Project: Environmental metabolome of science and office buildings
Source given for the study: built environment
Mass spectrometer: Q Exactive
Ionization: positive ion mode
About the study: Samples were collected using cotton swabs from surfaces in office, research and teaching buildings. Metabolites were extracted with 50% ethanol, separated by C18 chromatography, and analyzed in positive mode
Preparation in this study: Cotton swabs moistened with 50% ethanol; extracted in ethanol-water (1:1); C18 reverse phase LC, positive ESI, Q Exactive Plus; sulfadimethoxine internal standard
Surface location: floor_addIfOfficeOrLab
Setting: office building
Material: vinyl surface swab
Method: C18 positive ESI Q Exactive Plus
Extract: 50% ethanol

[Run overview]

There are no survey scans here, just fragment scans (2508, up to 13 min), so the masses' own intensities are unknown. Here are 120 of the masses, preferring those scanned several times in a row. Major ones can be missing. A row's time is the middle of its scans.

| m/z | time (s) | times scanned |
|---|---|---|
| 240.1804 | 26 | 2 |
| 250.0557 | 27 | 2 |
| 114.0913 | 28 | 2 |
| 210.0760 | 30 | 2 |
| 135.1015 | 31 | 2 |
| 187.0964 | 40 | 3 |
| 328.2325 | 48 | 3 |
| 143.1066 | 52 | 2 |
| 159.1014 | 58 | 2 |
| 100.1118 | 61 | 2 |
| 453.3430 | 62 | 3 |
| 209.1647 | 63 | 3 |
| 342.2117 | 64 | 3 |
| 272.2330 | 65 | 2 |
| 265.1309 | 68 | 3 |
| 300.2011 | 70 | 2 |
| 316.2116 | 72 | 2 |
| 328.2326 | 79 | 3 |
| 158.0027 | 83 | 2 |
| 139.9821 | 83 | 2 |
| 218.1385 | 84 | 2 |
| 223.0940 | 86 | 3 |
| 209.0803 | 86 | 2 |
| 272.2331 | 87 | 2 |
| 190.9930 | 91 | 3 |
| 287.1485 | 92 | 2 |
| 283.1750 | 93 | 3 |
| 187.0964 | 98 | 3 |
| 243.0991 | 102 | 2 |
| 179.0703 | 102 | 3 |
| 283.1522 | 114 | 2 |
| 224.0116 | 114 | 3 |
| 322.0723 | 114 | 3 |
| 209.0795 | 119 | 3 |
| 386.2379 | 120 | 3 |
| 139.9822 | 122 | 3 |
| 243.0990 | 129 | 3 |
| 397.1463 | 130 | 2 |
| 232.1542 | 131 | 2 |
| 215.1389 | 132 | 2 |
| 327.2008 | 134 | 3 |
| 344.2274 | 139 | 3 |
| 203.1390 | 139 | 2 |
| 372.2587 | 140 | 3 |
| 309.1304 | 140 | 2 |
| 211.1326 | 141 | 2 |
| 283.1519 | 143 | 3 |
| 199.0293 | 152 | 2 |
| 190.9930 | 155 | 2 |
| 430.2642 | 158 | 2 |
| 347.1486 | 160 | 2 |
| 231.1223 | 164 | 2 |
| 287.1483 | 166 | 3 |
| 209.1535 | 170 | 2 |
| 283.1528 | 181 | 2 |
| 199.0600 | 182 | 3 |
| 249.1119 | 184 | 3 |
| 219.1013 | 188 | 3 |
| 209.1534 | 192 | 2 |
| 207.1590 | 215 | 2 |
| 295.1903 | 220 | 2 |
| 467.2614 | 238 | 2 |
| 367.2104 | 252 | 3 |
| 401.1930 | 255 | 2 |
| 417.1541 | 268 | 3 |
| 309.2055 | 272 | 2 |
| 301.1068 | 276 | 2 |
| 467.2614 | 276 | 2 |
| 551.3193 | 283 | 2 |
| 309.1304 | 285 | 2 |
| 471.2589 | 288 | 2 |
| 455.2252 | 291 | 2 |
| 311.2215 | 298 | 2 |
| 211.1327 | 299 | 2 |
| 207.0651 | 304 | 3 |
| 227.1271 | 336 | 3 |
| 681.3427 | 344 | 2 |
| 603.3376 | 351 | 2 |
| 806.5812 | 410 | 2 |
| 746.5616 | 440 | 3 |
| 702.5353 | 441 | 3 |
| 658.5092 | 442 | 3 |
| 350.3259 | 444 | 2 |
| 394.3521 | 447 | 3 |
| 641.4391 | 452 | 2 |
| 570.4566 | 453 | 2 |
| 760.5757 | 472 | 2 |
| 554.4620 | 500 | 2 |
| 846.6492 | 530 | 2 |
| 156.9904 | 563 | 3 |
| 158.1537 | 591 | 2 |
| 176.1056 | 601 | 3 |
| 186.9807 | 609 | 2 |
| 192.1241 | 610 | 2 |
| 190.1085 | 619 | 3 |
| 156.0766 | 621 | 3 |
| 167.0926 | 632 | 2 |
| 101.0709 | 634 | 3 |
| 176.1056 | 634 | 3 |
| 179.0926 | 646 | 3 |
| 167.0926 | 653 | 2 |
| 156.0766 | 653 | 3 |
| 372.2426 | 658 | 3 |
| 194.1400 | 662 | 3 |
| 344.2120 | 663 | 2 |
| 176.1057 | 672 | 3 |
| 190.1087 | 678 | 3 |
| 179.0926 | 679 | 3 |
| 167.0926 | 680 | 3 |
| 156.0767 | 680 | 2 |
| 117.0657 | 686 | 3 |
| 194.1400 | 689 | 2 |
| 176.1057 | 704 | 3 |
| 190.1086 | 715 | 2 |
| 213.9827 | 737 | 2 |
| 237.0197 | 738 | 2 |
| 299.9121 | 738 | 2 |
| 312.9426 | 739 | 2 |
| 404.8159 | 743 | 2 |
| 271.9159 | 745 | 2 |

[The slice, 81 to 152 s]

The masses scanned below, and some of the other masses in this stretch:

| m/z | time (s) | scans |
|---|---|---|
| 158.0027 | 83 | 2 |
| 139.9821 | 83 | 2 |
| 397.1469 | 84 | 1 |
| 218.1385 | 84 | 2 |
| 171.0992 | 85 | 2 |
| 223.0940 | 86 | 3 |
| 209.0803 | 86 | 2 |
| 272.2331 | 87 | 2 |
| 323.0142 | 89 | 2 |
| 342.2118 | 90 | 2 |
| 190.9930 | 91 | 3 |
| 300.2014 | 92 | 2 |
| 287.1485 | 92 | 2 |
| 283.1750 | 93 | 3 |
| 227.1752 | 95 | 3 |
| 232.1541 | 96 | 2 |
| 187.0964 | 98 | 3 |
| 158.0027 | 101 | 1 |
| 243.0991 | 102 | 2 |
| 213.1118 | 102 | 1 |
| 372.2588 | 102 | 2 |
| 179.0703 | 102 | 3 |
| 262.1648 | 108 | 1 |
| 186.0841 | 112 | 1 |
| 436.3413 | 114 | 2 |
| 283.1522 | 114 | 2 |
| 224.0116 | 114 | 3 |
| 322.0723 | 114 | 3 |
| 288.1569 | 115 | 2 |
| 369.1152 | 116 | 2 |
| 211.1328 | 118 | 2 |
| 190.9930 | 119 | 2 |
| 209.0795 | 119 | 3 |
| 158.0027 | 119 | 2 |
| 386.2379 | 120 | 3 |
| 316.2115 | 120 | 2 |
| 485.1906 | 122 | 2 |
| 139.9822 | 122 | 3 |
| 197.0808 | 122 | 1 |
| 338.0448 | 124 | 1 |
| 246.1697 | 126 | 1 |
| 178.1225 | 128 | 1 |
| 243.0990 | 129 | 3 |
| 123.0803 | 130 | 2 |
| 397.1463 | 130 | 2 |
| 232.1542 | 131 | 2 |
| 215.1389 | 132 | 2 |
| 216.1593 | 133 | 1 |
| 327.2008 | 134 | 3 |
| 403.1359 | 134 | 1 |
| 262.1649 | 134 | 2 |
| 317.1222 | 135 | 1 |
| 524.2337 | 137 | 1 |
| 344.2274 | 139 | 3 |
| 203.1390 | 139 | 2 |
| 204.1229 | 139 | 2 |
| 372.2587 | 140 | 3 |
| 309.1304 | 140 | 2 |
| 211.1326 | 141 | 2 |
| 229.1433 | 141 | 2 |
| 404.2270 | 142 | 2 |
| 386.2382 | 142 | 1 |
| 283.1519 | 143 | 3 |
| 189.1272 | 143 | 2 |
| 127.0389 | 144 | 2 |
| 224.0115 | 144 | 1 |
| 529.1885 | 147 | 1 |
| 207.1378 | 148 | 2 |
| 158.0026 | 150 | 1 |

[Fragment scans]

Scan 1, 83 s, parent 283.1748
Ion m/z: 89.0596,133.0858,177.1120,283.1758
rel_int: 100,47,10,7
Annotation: Level 2: Hexaethylene glycol | C12H26O7 | [M+H]+ | OCCOCCOCCOCCOCCOCCO.
Peak formulas, by exact mass: 89.0596 C4H9O2+; 133.0858 C6H13O3+; 177.1120 C8H17O4+; 283.1758 C12H27O7+ (precursor)

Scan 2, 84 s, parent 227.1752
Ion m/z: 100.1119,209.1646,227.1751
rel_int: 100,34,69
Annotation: Ion formula C12H23N2O2+; adduct and structure open. Estimated probability 1.00.
Peak formulas, by exact mass: 100.1119 C6H14N+; 209.1646 C12H21N2O+; 227.1751 C12H23N2O2+ (precursor)

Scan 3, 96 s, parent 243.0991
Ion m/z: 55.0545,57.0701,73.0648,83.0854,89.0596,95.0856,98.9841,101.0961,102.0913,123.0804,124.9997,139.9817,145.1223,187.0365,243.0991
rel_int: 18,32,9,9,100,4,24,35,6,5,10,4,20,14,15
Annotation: [M+H]+ of C8H19O6P, probably 2-(2-butoxyethoxy)ethyl dihydrogen phosphate, CCCCOCCOCCOP(=O)(O)O. Estimated probability 0.72.
Peak formulas, by exact mass: 55.0545 C4H7+; 57.0701 C4H9+; 73.0648 C4H9O+; 83.0854 C6H11+; 89.0596 C4H9O2+; 95.0856 C7H11+; 98.9841 H4O4P+; 101.0961 C6H13O+; 123.0804 C8H11O+; 124.9997 C2H6O4P+; 145.1223 C8H17O2+; 187.0365 C4H12O6P+; 243.0991 C8H20O6P+ (precursor)
Structure candidates for C8H19O6P [M+H]+, most likely first: 2-(2-butoxyethoxy)ethyl dihydrogen phosphate, CCCCOCCOCCOP(=O)(O)O, p=72%; none of these, p=28%

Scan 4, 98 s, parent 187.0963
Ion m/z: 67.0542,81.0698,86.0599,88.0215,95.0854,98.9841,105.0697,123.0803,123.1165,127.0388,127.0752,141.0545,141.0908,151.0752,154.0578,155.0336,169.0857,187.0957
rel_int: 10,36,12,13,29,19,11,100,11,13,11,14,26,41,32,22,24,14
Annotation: Ion formula C9H15O4+; adduct and structure open. Estimated probability 1.00.
Peak formulas, by exact mass: 67.0542 C5H7+; 81.0698 C6H9+; 95.0854 C7H11+; 105.0697 C8H9+; 123.0803 C8H11O+; 127.0388 C6H7O3+; 127.0752 C7H11O2+; 141.0545 C7H9O3+; 141.0908 C8H13O2+; 151.0752 C9H11O2+; 169.0857 C9H13O3+; 187.0957 C9H15O4+ (precursor)

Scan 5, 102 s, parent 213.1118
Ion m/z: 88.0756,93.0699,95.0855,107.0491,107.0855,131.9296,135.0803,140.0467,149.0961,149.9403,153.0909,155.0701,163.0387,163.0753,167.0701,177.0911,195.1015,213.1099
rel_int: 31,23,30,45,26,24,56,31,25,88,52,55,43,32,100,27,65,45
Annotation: Likely formula C11H16O4 ([M+H]+, ion C11H17O4+). Estimated probability 0.97.
Peak formulas, by exact mass: 93.0699 C7H9+; 95.0855 C7H11+; 107.0491 C7H7O+; 107.0855 C8H11+; 135.0803 C9H11O+; 140.0467 C7H8O3+•; 149.0961 C10H13O+; 153.0909 C9H13O2+; 155.0701 C8H11O3+; 163.0753 C10H11O2+; 167.0701 C9H11O3+; 177.0911 C11H13O2+; 195.1015 C11H15O3+; 213.1099 C11H17O4+ (precursor)

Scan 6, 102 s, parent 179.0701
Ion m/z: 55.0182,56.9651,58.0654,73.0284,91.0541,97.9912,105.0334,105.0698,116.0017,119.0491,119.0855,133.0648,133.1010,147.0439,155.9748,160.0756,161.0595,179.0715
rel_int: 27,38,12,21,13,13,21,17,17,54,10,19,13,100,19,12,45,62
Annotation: Likely formula C10H10O3 ([M+H]+, ion C10H11O3+). Estimated probability 0.96.
Peak formulas, by exact mass: 55.0182 C3H3O+; 73.0284 C3H5O2+; 91.0541 C7H7+; 105.0334 C7H5O+; 105.0698 C8H9+; 119.0491 C8H7O+; 133.0648 C9H9O+; 147.0439 C9H7O2+; 161.0595 C10H9O2+; 179.0715 C10H11O3+ (precursor)
Structure candidates for C10H10O3 [M+H]+, most likely first: Coniferyl aldehyde, COc1cc(C=CC=O)ccc1O, p=22%; 3-(3-hydroxy-4-methoxyphenyl)prop-2-enal, COc1ccc(C=CC=O)cc1O, p=6%; Methyl 4-hydroxycinnamate, COC(=O)C=Cc1ccc(O)cc1, p=3%; none of these, p=69%

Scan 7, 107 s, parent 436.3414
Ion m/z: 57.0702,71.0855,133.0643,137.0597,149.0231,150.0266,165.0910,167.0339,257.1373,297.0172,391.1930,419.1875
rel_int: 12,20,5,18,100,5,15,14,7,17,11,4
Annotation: Ion formula C26H46NO4+; adduct and structure open. Estimated probability 0.99.
Peak formulas, by exact mass: 57.0702 C4H9+; 71.0855 C5H11+; 133.0643 C9H9O+; 137.0597 C8H9O2+; 149.0231 C8H5O3+; 165.0910 C10H13O2+; 167.0339 C8H7O4+

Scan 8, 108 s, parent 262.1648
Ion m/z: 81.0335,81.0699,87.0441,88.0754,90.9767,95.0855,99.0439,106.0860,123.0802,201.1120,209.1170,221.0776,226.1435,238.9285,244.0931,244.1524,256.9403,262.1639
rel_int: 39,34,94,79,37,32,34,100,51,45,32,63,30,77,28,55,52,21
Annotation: Ion formula C12H24NO5+; adduct and structure open. Estimated probability 1.00.
Peak formulas, by exact mass: 81.0335 C5H5O+; 81.0699 C6H9+; 87.0441 C4H7O2+; 95.0855 C7H11+; 99.0439 C5H7O2+; 123.0802 C8H11O+; 201.1120 C10H17O4+; 209.1170 C12H17O3+; 226.1435 C12H20NO3+; 262.1639 C12H24NO5+ (precursor)

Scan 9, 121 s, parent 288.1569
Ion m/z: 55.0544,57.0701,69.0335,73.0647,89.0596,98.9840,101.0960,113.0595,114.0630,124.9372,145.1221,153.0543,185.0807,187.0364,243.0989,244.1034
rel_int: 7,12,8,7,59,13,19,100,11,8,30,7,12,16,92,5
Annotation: Mass differences fit C2H7N to 243.0989. By mass alone: 153.0543 C8H9O3+, 145.1221 C8H17O2+, 113.0595 C6H9O2+, 101.0960 C6H13O+, 89.0596 C4H9O2+, 73.0647 C4H9O+, 69.0335 C4H5O+, 57.0701 C4H9+, 55.0544 C4H7+. Often a marker: 89.0596 (polyethylene glycol unit); isomers are possible.

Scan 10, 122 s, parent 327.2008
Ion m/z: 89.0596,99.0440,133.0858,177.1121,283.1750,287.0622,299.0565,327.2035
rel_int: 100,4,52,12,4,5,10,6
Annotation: C14H30O8, seen as [M+H]+; assigned to heptaethylene glycol, OCCOCCOCCOCCOCCOCCOCCO. Estimated probability 0.96. Class: Organooxygen compounds.
Peak formulas, by exact mass: 89.0596 C4H9O2+; 99.0440 C5H7O2+; 133.0858 C6H13O3+; 177.1121 C8H17O4+; 283.1750 C12H27O7+; 327.2035 C14H31O8+ (precursor)
Structure candidates for C14H30O8 [M+H]+, most likely first: heptaethylene glycol, OCCOCCOCCOCCOCCOCCOCCO, p=96%; none of these, p=4%

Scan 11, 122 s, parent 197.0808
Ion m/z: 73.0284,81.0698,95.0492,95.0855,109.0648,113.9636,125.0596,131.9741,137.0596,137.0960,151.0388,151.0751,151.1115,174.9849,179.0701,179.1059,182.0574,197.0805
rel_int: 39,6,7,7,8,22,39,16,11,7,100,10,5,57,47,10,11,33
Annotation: Likely formula C10H12O4 ([M+H]+, ion C10H13O4+). Estimated probability 0.99.
Peak formulas, by exact mass: 73.0284 C3H5O2+; 81.0698 C6H9+; 95.0492 C6H7O+; 95.0855 C7H11+; 109.0648 C7H9O+; 125.0596 C7H9O2+; 137.0596 C8H9O2+; 151.0388 C8H7O3+; 151.0751 C9H11O2+; 179.0701 C10H11O3+; 182.0574 C9H10O4+•; 197.0805 C10H13O4+ (precursor)
Structure candidates for C10H12O4 [M+H]+, most likely first: beta-Hydroxypropiovanillone, COc1cc(C(=O)CCO)ccc1O, p=20%; none of these, p=80%

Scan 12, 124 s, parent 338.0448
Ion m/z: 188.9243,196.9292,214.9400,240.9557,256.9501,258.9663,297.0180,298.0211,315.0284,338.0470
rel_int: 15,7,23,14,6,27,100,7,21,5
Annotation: Likely inorganic or metal-containing ion. Estimated probability 0.80.

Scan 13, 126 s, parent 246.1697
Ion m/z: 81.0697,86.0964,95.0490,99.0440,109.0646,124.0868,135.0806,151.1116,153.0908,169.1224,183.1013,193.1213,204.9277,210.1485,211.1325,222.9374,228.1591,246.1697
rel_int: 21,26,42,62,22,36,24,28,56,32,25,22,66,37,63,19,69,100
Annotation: Ion formula C12H24NO4+; adduct and structure open. Estimated probability 1.00.
Peak formulas, by exact mass: 81.0697 C6H9+; 95.0490 C6H7O+; 99.0440 C5H7O2+; 109.0646 C7H9O+; 135.0806 C9H11O+; 151.1116 C10H15O+; 153.0908 C9H13O2+; 169.1224 C10H17O2+; 183.1013 C10H15O3+; 193.1213 C12H17O2+; 210.1485 C12H20NO2+; 211.1325 C12H19O3+; 228.1591 C12H22NO3+; 246.1697 C12H24NO4+ (precursor)

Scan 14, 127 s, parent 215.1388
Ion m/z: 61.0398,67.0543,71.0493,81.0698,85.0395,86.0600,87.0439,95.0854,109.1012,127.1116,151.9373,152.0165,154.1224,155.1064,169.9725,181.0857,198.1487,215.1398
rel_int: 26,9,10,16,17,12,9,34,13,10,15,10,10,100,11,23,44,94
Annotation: Likely formula C10H18N2O3 ([M+H]+, ion C10H19N2O3+). Estimated probability 0.90.
Peak formulas, by exact mass: 67.0543 C5H7+; 71.0493 C4H7O+; 81.0698 C6H9+; 85.0395 C3H5N2O+; 86.0600 C4H8NO+; 87.0439 C4H7O2+; 95.0854 C7H11+; 109.1012 C8H13+; 127.1116 C8H15O+; 154.1224 C9H16NO+; 155.1064 C9H15O2+; 215.1398 C10H19N2O3+ (precursor)
Structure candidates for C10H18N2O3 [M+H]+, most likely first: Dethiobiotin, CC1NC(=O)NC1CCCCCC(=O)O, p=15%; none of these, p=85%

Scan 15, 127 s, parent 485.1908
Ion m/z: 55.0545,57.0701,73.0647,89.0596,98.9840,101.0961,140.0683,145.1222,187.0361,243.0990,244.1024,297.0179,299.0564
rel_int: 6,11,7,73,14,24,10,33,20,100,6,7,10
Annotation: [2M+H]+ of C8H19O6P; best candidate, uncertain: 2-(2-butoxyethoxy)ethyl dihydrogen phosphate, CCCCOCCOCCOP(=O)(O)O. Another ion of the same compound would help confirm this. Estimated probability 0.58.
Peak formulas, by exact mass: 55.0545 C4H7+; 57.0701 C4H9+; 73.0647 C4H9O+; 89.0596 C4H9O2+; 98.9840 H4O4P+; 101.0961 C6H13O+; 145.1222 C8H17O2+; 187.0361 C4H12O6P+; 243.0990 C8H20O6P+

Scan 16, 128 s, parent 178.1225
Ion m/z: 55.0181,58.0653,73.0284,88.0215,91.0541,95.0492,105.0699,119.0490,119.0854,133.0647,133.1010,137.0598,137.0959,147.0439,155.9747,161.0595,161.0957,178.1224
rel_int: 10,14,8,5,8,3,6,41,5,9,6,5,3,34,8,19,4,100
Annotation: Ion formula C11H16NO+; adduct and structure open. Estimated probability 0.94.
Peak formulas, by exact mass: 55.0181 C3H3O+; 58.0653 C3H8N+; 91.0541 C7H7+; 95.0492 C6H7O+; 105.0699 C8H9+; 119.0490 C8H7O+; 119.0854 C9H11+; 133.0647 C9H9O+; 133.1010 C10H13+; 137.0959 C9H13O+; 161.0957 C11H13O+; 178.1224 C11H16NO+ (precursor)
Structure candidates for C11H16NO [M]+, most likely first: trimethyl(phenacyl)azanium, C[N+](C)(C)CC(=O)c1ccccc1, p=33%; none of these, p=67%

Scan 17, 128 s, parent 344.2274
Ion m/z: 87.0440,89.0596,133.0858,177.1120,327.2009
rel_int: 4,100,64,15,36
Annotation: C14H30O8, seen as [M+NH4]+; assigned to heptaethylene glycol, OCCOCCOCCOCCOCCOCCOCCO. Estimated probability 0.96.
Peak formulas, by exact mass: 87.0440 C4H7O2+; 89.0596 C4H9O2+; 133.0858 C6H13O3+; 177.1120 C8H17O4+; 327.2009 C14H31O8+
Structure candidates for C14H30O8 [M+NH4]+, most likely first: heptaethylene glycol, OCCOCCOCCOCCOCCOCCOCCO, p=96%; none of these, p=4%

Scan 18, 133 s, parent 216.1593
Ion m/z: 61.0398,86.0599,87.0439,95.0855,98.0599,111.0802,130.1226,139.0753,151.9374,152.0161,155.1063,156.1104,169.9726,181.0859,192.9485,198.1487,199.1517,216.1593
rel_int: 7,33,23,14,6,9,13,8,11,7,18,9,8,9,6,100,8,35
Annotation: Likely formula C11H21NO3 ([M+H]+, ion C11H22NO3+). Estimated probability 0.91.
Peak formulas, by exact mass: 86.0599 C4H8NO+; 87.0439 C4H7O2+; 95.0855 C7H11+; 98.0599 C5H8NO+; 111.0802 C7H11O+; 130.1226 C7H16NO+; 139.0753 C8H11O2+; 155.1063 C9H15O2+; 198.1487 C11H20NO2+; 216.1593 C11H22NO3+ (precursor)

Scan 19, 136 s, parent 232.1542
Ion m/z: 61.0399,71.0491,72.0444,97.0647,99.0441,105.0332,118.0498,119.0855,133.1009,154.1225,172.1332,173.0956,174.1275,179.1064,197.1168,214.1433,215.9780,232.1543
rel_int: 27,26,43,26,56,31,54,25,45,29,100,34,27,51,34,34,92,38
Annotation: Ion formula C11H22NO4+; adduct and structure open. Estimated probability 0.99.
Peak formulas, by exact mass: 71.0491 C4H7O+; 97.0647 C6H9O+; 99.0441 C5H7O2+; 105.0332 C7H5O+; 119.0855 C9H11+; 133.1009 C10H13+; 154.1225 C9H16NO+; 172.1332 C9H18NO2+; 179.1064 C11H15O2+; 197.1168 C11H17O3+; 214.1433 C11H20NO3+; 232.1543 C11H22NO4+ (precursor)

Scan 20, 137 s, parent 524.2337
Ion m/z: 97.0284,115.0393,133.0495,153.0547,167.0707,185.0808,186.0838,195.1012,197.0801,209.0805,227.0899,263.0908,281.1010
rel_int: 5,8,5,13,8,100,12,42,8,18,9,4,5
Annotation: Likely formula C22H34O13 ([M+NH4]+, ion C22H38NO13+). Estimated probability 0.99.
Peak formulas, by exact mass: 97.0284 C5H5O2+; 115.0393 C5H7O3+; 133.0495 C5H9O4+; 153.0547 C8H9O3+; 167.0707 C9H11O3+; 185.0808 C9H13O4+; 195.1012 C11H15O3+; 197.0801 C10H13O4+; 209.0805 C11H13O4+; 263.0908 C14H15O5+; 281.1010 C14H17O6+

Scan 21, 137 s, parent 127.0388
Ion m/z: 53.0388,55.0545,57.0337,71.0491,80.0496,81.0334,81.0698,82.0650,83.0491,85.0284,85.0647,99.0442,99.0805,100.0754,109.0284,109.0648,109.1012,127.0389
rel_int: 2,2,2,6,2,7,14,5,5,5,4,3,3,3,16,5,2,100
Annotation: Ion formula C6H7O3+; adduct and structure open. Estimated probability 1.00.
Peak formulas, by exact mass: 53.0388 C4H5+; 55.0545 C4H7+; 57.0337 C3H5O+; 71.0491 C4H7O+; 81.0334 C5H5O+; 83.0491 C5H7O+; 85.0284 C4H5O2+; 99.0442 C5H7O2+; 109.0284 C6H5O2+; 127.0389 C6H7O3+ (precursor)

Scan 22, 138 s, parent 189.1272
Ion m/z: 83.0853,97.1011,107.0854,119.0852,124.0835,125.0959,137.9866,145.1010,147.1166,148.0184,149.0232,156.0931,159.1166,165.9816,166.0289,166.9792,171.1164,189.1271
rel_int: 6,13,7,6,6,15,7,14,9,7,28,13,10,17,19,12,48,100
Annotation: Ion formula C13H17O+; adduct and structure open. Estimated probability 0.99.
Peak formulas, by exact mass: 83.0853 C6H11+; 97.1011 C7H13+; 107.0854 C8H11+; 119.0852 C9H11+; 125.0959 C8H13O+; 145.1010 C11H13+; 147.1166 C11H15+; 156.0931 C12H12+•; 159.1166 C12H15+; 171.1164 C13H15+; 189.1271 C13H17O+ (precursor)

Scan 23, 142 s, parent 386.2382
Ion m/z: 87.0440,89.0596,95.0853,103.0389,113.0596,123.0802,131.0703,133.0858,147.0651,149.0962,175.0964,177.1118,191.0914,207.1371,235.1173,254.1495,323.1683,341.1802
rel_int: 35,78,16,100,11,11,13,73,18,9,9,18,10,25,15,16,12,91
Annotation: Likely formula C16H32O9 ([M+NH4]+, ion C16H36NO9+). Estimated probability 0.95.
Peak formulas, by exact mass: 87.0440 C4H7O2+; 89.0596 C4H9O2+; 95.0853 C7H11+; 103.0389 C4H7O3+; 113.0596 C6H9O2+; 123.0802 C8H11O+; 131.0703 C6H11O3+; 133.0858 C6H13O3+; 147.0651 C6H11O4+; 149.0962 C10H13O+; 175.0964 C8H15O4+; 177.1118 C8H17O4+; 191.0914 C8H15O5+; 207.1371 C13H19O2+; 341.1802 C14H29O9+
Structure candidates for C16H32O9 [M+NH4]+, most likely first: CCOC(=O)COCCOCCOCCOCCOCCOCCO, p=14%; none of these, p=86%

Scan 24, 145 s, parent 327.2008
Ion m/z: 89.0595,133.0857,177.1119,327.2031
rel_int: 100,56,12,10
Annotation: C14H30O8, seen as [M+H]+; assigned to heptaethylene glycol, OCCOCCOCCOCCOCCOCCOCCO. Estimated probability 0.98.
Peak formulas, by exact mass: 89.0595 C4H9O2+; 133.0857 C6H13O3+; 177.1119 C8H17O4+; 327.2031 C14H31O8+ (precursor)
Structure candidates for C14H30O8 [M+H]+, most likely first: heptaethylene glycol, OCCOCCOCCOCCOCCOCCOCCO, p=98%; none of these, p=2%

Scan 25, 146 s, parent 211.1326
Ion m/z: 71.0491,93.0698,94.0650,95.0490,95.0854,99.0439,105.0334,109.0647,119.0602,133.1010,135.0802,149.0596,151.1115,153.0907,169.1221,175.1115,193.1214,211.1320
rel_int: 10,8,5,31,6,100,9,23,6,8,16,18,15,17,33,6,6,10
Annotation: Ion formula C12H19O3+; adduct and structure open. Estimated probability 1.00.
Peak formulas, by exact mass: 71.0491 C4H7O+; 93.0698 C7H9+; 95.0490 C6H7O+; 95.0854 C7H11+; 99.0439 C5H7O2+; 105.0334 C7H5O+; 109.0647 C7H9O+; 133.1010 C10H13+; 135.0802 C9H11O+; 149.0596 C9H9O2+; 151.1115 C10H15O+; 153.0907 C9H13O2+; 169.1221 C10H17O2+; 175.1115 C12H15O+; 193.1214 C12H17O2+; 211.1320 C12H19O3+ (precursor)

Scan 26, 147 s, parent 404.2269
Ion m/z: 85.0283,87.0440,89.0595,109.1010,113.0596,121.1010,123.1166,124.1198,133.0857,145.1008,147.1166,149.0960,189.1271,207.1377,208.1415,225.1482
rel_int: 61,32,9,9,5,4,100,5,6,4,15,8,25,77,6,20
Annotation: Tentatively CC(=O)C=C(O)C1=C(C)CC(OC2OC(CO)C(O)C(O)C2O)CC1(C)C or a related isomer (C19H30O8, [M+NH4]+). Estimated probability 0.51. Class: Prenol lipids.
Peak formulas, by exact mass: 85.0283 C4H5O2+; 87.0440 C4H7O2+; 89.0595 C4H9O2+; 109.1010 C8H13+; 113.0596 C6H9O2+; 121.1010 C9H13+; 123.1166 C9H15+; 133.0857 C6H13O3+; 145.1008 C11H13+; 147.1166 C11H15+; 149.0960 C10H13O+; 189.1271 C13H17O+; 207.1377 C13H19O2+; 225.1482 C13H21O3+
Structure candidates for C19H30O8 [M+NH4]+, most likely first: CC(=O)C=C(O)C1=C(C)CC(OC2OC(CO)C(O)C(O)C2O)CC1(C)C, p=30%; CC(=O)C=CC12OC1(C)CC(OC1OC(CO)C(O)C(O)C1O)CC2(C)C, p=5%; Citroside A, CC(=O)C=C=C1C(C)(C)CC(O)CC1(C)OC1OC(CO)C(O)C(O)C1O, p=4%; none of these, p=61%

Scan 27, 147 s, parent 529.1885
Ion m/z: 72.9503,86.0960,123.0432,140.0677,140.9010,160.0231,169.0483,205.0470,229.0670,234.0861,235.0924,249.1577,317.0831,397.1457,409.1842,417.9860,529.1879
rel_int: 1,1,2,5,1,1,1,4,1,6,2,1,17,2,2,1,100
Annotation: Likely formula C22H34O13 ([M+Na]+, ion C22H34NaO13+). Estimated probability 0.91.
Peak formulas, by exact mass: 123.0432 C7H7O2+; 205.0470 C9H10NaO4+; 234.0861 C11H15NaO4+•; 317.0831 C11H18NaO9+; 397.1457 C17H26NaO9+; 529.1879 C22H34NaO13+ (precursor)

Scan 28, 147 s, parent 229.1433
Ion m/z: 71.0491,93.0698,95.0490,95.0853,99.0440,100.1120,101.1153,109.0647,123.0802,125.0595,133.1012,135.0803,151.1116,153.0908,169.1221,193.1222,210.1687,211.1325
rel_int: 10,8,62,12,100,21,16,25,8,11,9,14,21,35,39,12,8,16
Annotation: Likely formula C12H20O4 ([M+H]+, ion C12H21O4+). Estimated probability 0.96.
Peak formulas, by exact mass: 71.0491 C4H7O+; 93.0698 C7H9+; 95.0490 C6H7O+; 95.0853 C7H11+; 99.0440 C5H7O2+; 109.0647 C7H9O+; 123.0802 C8H11O+; 125.0595 C7H9O2+; 133.1012 C10H13+; 135.0803 C9H11O+; 151.1116 C10H15O+; 153.0908 C9H13O2+; 169.1221 C10H17O2+; 193.1222 C12H17O2+; 211.1325 C12H19O3+

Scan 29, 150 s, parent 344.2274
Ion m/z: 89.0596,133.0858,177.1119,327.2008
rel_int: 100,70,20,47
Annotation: C14H30O8, seen as [M+NH4]+; assigned to heptaethylene glycol, OCCOCCOCCOCCOCCOCCOCCO. Estimated probability 0.96.
Peak formulas, by exact mass: 89.0596 C4H9O2+; 133.0858 C6H13O3+; 177.1119 C8H17O4+; 327.2008 C14H31O8+
Structure candidates for C14H30O8 [M+NH4]+, most likely first: heptaethylene glycol, OCCOCCOCCOCCOCCOCCOCCO, p=96%; none of these, p=4%

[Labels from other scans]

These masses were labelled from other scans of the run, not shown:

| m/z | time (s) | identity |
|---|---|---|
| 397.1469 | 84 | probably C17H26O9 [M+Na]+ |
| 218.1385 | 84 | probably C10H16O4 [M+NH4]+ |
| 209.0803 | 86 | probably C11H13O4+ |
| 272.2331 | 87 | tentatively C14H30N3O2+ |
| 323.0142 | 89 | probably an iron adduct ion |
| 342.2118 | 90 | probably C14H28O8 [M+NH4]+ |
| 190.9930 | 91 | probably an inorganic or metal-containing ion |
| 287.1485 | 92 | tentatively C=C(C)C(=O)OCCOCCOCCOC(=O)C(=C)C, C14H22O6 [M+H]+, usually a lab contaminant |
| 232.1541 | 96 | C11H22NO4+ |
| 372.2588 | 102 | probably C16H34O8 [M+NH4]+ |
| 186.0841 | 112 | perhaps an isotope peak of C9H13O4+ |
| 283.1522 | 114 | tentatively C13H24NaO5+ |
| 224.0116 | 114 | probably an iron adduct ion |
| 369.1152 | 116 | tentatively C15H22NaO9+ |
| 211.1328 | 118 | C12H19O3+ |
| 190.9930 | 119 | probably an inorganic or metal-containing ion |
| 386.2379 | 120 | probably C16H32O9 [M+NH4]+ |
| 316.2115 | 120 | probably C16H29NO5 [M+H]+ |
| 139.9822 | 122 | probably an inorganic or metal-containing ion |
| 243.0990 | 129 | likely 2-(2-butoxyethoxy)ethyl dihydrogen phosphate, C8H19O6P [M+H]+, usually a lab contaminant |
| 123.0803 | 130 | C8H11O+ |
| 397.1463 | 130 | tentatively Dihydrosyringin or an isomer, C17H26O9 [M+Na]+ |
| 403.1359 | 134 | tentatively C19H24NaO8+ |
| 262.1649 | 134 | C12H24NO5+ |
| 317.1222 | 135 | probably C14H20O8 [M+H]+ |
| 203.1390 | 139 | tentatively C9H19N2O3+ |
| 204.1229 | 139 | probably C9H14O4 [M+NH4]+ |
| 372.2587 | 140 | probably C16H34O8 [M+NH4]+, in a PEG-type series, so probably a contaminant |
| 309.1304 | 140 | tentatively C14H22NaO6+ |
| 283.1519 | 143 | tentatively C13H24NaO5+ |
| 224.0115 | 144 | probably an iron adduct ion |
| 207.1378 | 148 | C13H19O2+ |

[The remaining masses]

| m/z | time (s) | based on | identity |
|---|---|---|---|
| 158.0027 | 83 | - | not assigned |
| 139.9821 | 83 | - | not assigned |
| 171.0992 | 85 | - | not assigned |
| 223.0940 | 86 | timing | probably [M+Na]+ of the molecule that gives 218.1385 (C10H16O4) |
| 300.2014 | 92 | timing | probably [M+NH4]+ of the molecule that gives 283.1750 (putatively Hexaethylene glycol), usually a lab contaminant |
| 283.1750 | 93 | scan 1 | putatively Hexaethylene glycol, C12H26O7 [M+H]+, usually a lab contaminant |
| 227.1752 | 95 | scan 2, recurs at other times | C12H23N2O2+ (perhaps background, or a peak's tail) |
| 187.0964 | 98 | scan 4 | C9H15O4+ |
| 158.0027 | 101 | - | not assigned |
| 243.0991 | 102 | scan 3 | likely 2-(2-butoxyethoxy)ethyl dihydrogen phosphate, C8H19O6P [M+H]+, usually a lab contaminant |
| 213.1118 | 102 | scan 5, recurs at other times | probably C11H16O4 [M+H]+ (perhaps background, or a peak's tail) |
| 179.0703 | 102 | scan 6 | probably C10H10O3 [M+H]+ |
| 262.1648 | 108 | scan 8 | C12H24NO5+ |
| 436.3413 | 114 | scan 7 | C26H46NO4+ |
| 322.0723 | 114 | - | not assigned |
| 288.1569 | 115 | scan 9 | not assigned |
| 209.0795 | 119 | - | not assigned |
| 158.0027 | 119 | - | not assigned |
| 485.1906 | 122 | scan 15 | tentatively 2-(2-butoxyethoxy)ethyl dihydrogen phosphate, C8H19O6P [2M+H]+, usually a lab contaminant |
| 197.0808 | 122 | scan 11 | probably C10H12O4 [M+H]+ |
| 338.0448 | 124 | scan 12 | probably an inorganic or metal-containing ion |
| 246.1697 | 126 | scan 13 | C12H24NO4+ |
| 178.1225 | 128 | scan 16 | C11H16NO+ |
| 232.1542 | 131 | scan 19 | C11H22NO4+ |
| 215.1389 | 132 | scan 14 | probably C10H18N2O3 [M+H]+ |
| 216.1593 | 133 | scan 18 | probably C11H21NO3 [M+H]+ |
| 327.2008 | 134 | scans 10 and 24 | heptaethylene glycol, C14H30O8 [M+H]+, usually a lab contaminant |
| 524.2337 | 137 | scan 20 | probably C22H34O13 [M+NH4]+ |
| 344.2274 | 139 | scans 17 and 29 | heptaethylene glycol, C14H30O8 [M+NH4]+, usually a lab contaminant |
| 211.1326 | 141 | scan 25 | C12H19O3+ |
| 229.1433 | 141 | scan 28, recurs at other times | probably C12H20O4 [M+H]+ (perhaps background, or a peak's tail) |
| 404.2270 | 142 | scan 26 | tentatively CC(=O)C=C(O)C1=C(C)CC(OC2OC(CO)C(O)C(O)C2O)CC1(C)C or an isomer, C19H30O8 [M+NH4]+ |
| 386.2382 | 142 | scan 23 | probably C16H32O9 [M+NH4]+ |
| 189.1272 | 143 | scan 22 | C13H17O+ |
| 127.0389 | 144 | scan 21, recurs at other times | C6H7O3+ (perhaps background, or a peak's tail) |
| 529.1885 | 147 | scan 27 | probably C22H34O13 [M+Na]+ |
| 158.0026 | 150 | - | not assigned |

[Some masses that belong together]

- At 84 s, 2 masses probably come from one molecule, C10H16O4: 218.1385 [M+NH4]+ and 223.0940 [M+Na]+.
- At 93 s, 2 masses probably come from one molecule, putatively Hexaethylene glycol (C12H26O7), usually a lab contaminant: 283.1750 [M+H]+ and 300.2014 [M+NH4]+.